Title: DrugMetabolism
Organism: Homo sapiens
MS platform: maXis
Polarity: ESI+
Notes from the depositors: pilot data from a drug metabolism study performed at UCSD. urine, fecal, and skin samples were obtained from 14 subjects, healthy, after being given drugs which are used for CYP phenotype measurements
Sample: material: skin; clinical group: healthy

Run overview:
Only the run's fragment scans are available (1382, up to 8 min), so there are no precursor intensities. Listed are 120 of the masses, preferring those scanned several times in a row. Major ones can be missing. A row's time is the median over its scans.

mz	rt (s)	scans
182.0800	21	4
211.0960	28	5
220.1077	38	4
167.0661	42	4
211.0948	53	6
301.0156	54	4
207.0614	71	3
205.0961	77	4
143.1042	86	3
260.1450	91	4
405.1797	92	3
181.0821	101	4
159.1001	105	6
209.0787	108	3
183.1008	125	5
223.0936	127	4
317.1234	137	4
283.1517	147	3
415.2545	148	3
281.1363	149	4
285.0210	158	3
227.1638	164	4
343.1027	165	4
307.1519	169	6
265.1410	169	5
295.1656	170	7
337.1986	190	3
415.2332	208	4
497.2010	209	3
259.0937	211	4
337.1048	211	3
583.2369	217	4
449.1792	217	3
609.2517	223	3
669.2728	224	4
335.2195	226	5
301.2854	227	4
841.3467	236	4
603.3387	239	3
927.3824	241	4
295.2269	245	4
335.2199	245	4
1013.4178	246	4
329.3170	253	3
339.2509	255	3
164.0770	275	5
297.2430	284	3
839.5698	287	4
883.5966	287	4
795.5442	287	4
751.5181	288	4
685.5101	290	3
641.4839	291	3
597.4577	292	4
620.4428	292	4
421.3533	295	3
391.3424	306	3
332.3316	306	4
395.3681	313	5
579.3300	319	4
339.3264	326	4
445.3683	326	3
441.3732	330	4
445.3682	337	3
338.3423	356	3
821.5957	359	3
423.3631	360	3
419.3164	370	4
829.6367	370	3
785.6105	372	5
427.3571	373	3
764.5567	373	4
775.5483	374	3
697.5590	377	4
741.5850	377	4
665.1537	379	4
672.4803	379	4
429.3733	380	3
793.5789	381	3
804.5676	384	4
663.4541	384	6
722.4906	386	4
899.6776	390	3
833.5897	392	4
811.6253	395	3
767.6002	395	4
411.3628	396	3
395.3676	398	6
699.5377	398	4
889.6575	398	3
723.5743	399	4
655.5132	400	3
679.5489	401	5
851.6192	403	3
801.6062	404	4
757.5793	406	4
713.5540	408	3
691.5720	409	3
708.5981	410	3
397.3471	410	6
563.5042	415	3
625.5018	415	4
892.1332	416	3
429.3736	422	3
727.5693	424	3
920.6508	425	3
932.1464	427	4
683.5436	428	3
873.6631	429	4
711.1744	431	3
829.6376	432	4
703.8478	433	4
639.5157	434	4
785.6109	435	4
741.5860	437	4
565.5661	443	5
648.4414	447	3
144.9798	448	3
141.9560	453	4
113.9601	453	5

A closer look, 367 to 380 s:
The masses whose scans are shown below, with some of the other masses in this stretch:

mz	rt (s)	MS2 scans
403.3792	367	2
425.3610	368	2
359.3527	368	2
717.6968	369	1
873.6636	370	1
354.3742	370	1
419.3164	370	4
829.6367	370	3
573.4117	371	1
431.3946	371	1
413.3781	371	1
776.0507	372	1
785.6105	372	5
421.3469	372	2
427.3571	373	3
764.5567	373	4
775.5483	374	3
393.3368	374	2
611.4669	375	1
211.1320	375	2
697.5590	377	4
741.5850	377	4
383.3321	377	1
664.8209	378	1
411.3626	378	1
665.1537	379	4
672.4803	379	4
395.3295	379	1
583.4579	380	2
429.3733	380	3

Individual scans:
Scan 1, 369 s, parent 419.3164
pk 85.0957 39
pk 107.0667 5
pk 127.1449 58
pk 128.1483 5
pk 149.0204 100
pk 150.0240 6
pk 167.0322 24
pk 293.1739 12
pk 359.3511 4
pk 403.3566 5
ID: The ion is C26H43O4+. A better scan would help confirm this. Some main peaks are unassigned, so the spectrum may be mixed.

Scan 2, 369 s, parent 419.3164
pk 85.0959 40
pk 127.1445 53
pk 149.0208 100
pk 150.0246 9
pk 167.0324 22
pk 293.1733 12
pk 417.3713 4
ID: The ion is C26H43O4+. A better scan would help confirm this. Some main peaks are unassigned, so the spectrum may be mixed.

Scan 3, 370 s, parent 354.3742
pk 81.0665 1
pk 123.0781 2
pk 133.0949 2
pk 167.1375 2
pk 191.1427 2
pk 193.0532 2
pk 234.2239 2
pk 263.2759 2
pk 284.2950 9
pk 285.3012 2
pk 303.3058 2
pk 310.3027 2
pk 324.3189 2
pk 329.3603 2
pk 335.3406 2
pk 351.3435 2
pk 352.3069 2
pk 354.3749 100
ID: Ion formula probably C23H48NO+. A better scan would help confirm this.

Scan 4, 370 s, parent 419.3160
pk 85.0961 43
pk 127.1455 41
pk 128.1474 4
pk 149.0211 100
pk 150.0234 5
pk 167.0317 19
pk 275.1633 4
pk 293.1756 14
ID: Likely formula C26H42O4 ([M+H]+, ion C26H43O4+). (p = 0.75). Likely class: Benzene and substituted derivatives. A better scan would help confirm this.
Assigned peaks: 293.1756: C17H25O4+; 275.1633: C17H23O3+; 167.0317: C8H7O4+; 149.0211: C8H5O3+
Possible structures for C26H42O4 [M+H]+ (probability): 23% Diisononyl phthalate, CC(C)CCCCCCOC(=O)c1ccccc1C(=O)OCCCCCCC(C)C; 4% bis(4,5-dimethylheptyl) benzene-1,2-dicarboxylate, CCC(C)C(C)CCCOC(=O)c1ccccc1C(=O)OCCCC(C)C(C)CC; 4% Octyl decyl phthalate, CCCCCCCCCCOC(=O)c1ccccc1C(=O)OCCCCCCCC; 3% Bis(3,5,5-trimethylhexyl) phthalate, CC(CCOC(=O)c1ccccc1C(=O)OCCC(C)CC(C)(C)C)CC(C)(C)C; 3% bis(3,4,4-trimethylhexyl) benzene-1,2-dicarboxylate, CCC(C)(C)C(C)CCOC(=O)c1ccccc1C(=O)OCCC(C)C(C)(C)CC; 63% not listed

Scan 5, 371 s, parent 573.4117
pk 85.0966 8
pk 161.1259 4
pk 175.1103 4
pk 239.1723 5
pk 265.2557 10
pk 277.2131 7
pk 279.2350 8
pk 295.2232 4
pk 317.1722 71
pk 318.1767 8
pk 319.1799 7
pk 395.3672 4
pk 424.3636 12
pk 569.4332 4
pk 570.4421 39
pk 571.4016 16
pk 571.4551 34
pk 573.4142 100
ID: Ion formula probably C33H58NaO6+. A better scan would help confirm this.

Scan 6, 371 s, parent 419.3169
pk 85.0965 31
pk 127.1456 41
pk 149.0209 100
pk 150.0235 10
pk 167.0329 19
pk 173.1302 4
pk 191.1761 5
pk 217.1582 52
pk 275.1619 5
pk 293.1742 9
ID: The ion is C26H43O4+. A better scan would help confirm this. Some main peaks are unassigned, so the spectrum may be mixed.

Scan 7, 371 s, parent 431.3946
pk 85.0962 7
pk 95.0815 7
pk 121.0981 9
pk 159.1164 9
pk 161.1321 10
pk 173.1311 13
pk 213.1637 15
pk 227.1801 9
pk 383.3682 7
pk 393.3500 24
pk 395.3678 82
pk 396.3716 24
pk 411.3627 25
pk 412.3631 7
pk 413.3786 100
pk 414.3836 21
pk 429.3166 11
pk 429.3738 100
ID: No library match. Formula: undetermined. Low-mass fragments fit 161.1321 C12H17+, 159.1164 C12H15+.

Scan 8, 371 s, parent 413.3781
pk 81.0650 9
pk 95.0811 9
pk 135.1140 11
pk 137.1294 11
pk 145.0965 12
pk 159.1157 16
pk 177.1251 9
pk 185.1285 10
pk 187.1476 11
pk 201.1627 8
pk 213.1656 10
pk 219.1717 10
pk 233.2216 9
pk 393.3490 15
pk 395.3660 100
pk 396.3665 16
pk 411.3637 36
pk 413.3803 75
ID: Ion formula probably C29H49O+. (p = 0.86).
Assigned peaks: 413.3803: C29H49O+ precursor; 395.3660: C29H47+ (loss of H2O); 219.1717: C15H23O+; 201.1627: C15H21+; 187.1476: C14H19+; 177.1251: C12H17O+; 159.1157: C12H15+

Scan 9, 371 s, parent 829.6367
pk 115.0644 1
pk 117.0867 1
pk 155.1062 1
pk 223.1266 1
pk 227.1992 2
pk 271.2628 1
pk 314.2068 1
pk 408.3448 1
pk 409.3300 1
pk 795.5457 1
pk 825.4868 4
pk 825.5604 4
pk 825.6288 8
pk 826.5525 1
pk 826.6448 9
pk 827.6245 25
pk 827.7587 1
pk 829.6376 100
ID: Ion formula probably C46H90N2O8P+. Another ion of the same compound would help confirm this.

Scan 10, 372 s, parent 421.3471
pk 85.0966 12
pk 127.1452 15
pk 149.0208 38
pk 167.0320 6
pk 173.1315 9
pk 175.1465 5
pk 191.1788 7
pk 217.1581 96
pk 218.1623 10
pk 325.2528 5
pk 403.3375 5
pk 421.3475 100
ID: Ion formula probably C30H45O+. A better scan would help confirm this. (p = 0.78).
Assigned peaks: 421.3475: C30H45O+ precursor; 403.3375: C30H43+ (loss of H2O); 325.2528: C23H33O+ (loss of C7H12); 217.1581: C15H21O+; 191.1788: C14H23+; 175.1465: C13H19+; 173.1315: C13H17+

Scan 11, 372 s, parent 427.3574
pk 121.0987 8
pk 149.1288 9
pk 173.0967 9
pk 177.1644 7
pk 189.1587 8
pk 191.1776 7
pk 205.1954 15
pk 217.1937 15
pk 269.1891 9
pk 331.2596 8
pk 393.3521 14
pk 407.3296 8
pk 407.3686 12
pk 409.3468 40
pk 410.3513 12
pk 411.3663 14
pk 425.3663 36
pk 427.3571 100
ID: The ion is C29H47O2+.

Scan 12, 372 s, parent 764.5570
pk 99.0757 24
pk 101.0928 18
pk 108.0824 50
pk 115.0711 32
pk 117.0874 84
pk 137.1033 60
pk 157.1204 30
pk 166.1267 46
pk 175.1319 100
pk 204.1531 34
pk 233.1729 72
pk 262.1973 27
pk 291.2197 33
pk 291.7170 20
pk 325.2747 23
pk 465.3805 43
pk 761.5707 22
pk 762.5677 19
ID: Ion formula probably C42H79NNaO9+. Another ion of the same compound would help confirm this.

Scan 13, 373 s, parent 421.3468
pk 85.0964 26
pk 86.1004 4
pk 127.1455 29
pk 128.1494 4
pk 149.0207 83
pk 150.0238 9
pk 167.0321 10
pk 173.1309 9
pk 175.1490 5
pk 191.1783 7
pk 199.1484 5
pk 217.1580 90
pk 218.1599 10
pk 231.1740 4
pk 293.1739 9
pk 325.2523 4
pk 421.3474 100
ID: Ion formula probably C30H45O+. A better scan would help confirm this.

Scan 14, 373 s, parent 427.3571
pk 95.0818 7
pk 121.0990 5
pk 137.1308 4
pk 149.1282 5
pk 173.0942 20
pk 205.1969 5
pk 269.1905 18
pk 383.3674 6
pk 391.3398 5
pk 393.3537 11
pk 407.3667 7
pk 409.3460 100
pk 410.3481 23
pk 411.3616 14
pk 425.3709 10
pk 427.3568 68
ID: The ion is C29H47O2+. (p = 0.98).
Assigned peaks: 427.3568: C29H47O2+ precursor; 409.3460: C29H45O+ (loss of H2O); 383.3674: C28H47+ (loss of CO2); 269.1905: C19H25O+; 173.0942: C12H13O+; 137.1308: C10H17+; 121.0990: C9H13+

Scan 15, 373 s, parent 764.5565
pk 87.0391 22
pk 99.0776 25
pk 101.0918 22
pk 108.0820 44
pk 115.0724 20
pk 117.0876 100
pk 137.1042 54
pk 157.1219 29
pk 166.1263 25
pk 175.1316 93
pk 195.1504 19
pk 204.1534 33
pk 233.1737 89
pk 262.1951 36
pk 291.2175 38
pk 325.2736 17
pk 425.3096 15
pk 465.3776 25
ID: Ion formula probably C42H79NNaO9+. Another ion of the same compound would help confirm this.

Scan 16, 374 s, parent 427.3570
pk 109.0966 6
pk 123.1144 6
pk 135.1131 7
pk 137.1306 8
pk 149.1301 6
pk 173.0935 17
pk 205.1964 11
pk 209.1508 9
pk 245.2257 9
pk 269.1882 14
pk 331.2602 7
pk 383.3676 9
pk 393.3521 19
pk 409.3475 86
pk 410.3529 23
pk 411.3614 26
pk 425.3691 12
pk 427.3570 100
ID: The ion is C29H47O2+. A better scan would help confirm this. (p = 0.96).
Assigned peaks: 427.3570: C29H47O2+ precursor; 409.3475: C29H45O+ (loss of H2O); 383.3676: C28H47+ (loss of CO2); 331.2602: C22H35O2+ (loss of C7H12); 269.1882: C19H25O+; 245.2257: C18H29+; 209.1508: C13H21O2+; 205.1964: C15H25+; 173.0935: C12H13O+; 149.1301: C11H17+; 137.1306: C10H17+

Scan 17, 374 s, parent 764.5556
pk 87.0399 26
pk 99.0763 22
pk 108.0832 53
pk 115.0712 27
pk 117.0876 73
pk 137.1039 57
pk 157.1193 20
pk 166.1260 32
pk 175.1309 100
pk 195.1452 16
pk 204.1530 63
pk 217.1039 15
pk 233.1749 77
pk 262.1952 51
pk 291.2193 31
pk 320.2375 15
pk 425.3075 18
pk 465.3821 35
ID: Ion formula probably C42H79NNaO9+. Another ion of the same compound would help confirm this. Some main peaks are unassigned, so the spectrum may be mixed.

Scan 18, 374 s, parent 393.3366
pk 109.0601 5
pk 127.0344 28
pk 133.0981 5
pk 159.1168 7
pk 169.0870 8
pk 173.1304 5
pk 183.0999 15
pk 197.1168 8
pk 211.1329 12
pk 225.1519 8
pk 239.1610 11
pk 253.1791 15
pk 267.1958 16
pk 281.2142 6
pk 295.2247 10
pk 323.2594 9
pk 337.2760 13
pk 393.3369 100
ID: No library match. Formula: undetermined. Low-mass fragments fit 159.1168 C12H15+.

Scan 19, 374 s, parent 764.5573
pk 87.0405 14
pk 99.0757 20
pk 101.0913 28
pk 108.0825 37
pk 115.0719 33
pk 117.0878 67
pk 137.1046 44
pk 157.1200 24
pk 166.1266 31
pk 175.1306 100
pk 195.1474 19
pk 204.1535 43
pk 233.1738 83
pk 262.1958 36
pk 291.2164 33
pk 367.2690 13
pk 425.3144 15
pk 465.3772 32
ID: The ion is C42H79NNaO9+. Another ion of the same compound would help confirm this. Some main peaks are unassigned, so the spectrum may be mixed.

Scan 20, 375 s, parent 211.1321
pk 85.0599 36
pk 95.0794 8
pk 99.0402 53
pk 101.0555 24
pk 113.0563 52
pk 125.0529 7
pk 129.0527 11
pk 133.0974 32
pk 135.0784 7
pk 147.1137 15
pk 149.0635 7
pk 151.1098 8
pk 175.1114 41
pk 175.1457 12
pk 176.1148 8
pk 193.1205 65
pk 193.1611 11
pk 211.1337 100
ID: The ion is C12H19O3+. A better scan would help confirm this. Some main peaks are unassigned, so the spectrum may be mixed.

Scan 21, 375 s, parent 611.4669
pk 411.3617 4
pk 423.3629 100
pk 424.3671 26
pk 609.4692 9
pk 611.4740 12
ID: Likely formula C39H62O5 ([M+H]+, ion C39H63O5+). (p = 0.83). Likely class: Prenol lipids.
Assigned peaks: 423.3629: C30H47O+; 411.3617: C29H47O+

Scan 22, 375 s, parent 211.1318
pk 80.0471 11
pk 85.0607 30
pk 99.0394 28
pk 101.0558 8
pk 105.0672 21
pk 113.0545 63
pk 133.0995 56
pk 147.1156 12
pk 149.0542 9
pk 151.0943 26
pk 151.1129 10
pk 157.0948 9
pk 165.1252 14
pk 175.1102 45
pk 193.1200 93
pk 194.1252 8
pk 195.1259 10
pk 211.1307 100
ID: Likely formula C12H18O3 ([M+H]+, ion C12H19O3+). (p = 0.76).
Assigned peaks: 211.1307: C12H19O3+ precursor; 193.1200: C12H17O2+ (loss of H2O); 175.1102: C12H15O+ (loss of 2 H2O); 165.1252: C11H17O+ (loss of CH2O2); 147.1156: C11H15+ (loss of CH2O2 + H2O); 133.0995: C10H13+ (loss of C2H6O3)

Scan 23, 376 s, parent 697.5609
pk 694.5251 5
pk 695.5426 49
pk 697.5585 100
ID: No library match. Formula candidates: C42H73N4O4+ 0.20.

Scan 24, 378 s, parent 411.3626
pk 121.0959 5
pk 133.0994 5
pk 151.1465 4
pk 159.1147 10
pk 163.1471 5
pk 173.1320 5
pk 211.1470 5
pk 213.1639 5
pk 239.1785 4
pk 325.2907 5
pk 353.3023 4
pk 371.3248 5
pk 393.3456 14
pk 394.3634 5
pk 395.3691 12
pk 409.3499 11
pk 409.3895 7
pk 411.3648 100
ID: Ion formula probably C29H47O+.

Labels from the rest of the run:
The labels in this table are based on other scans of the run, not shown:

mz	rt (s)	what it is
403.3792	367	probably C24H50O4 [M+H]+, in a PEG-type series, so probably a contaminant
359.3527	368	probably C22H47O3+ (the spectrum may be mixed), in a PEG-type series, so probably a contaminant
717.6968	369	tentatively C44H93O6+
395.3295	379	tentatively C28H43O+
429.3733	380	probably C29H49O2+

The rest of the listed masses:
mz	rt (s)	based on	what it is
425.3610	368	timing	probably [M+Na]+ of the molecule that gives 403.3792 (C24H50O4), in a PEG-type series, so probably a contaminant
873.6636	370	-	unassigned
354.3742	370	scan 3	tentatively C23H48NO+
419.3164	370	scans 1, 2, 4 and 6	probably C26H42O4 [M+H]+
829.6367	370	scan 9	tentatively C46H90N2O8P+
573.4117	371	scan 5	tentatively C33H58NaO6+
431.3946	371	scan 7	unassigned
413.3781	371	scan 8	tentatively C29H49O+
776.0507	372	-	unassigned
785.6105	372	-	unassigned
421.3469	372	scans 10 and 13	tentatively C30H45O+
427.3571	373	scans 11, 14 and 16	probably C29H47O2+
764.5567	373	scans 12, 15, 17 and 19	tentatively C42H79NNaO9+
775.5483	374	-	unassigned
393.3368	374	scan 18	unassigned
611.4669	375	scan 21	probably C39H62O5 [M+H]+
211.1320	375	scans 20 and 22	probably C12H18O3 [M+H]+
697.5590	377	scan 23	unassigned
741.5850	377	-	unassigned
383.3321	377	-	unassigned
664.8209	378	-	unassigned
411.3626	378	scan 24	tentatively C29H47O+
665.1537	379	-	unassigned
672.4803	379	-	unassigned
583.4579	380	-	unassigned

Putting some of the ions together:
- At 367 s, 2 masses probably come from one molecule, C24H50O4, in a PEG-type series, so probably a contaminant: 403.3792 [M+H]+ and 425.3610 [M+Na]+.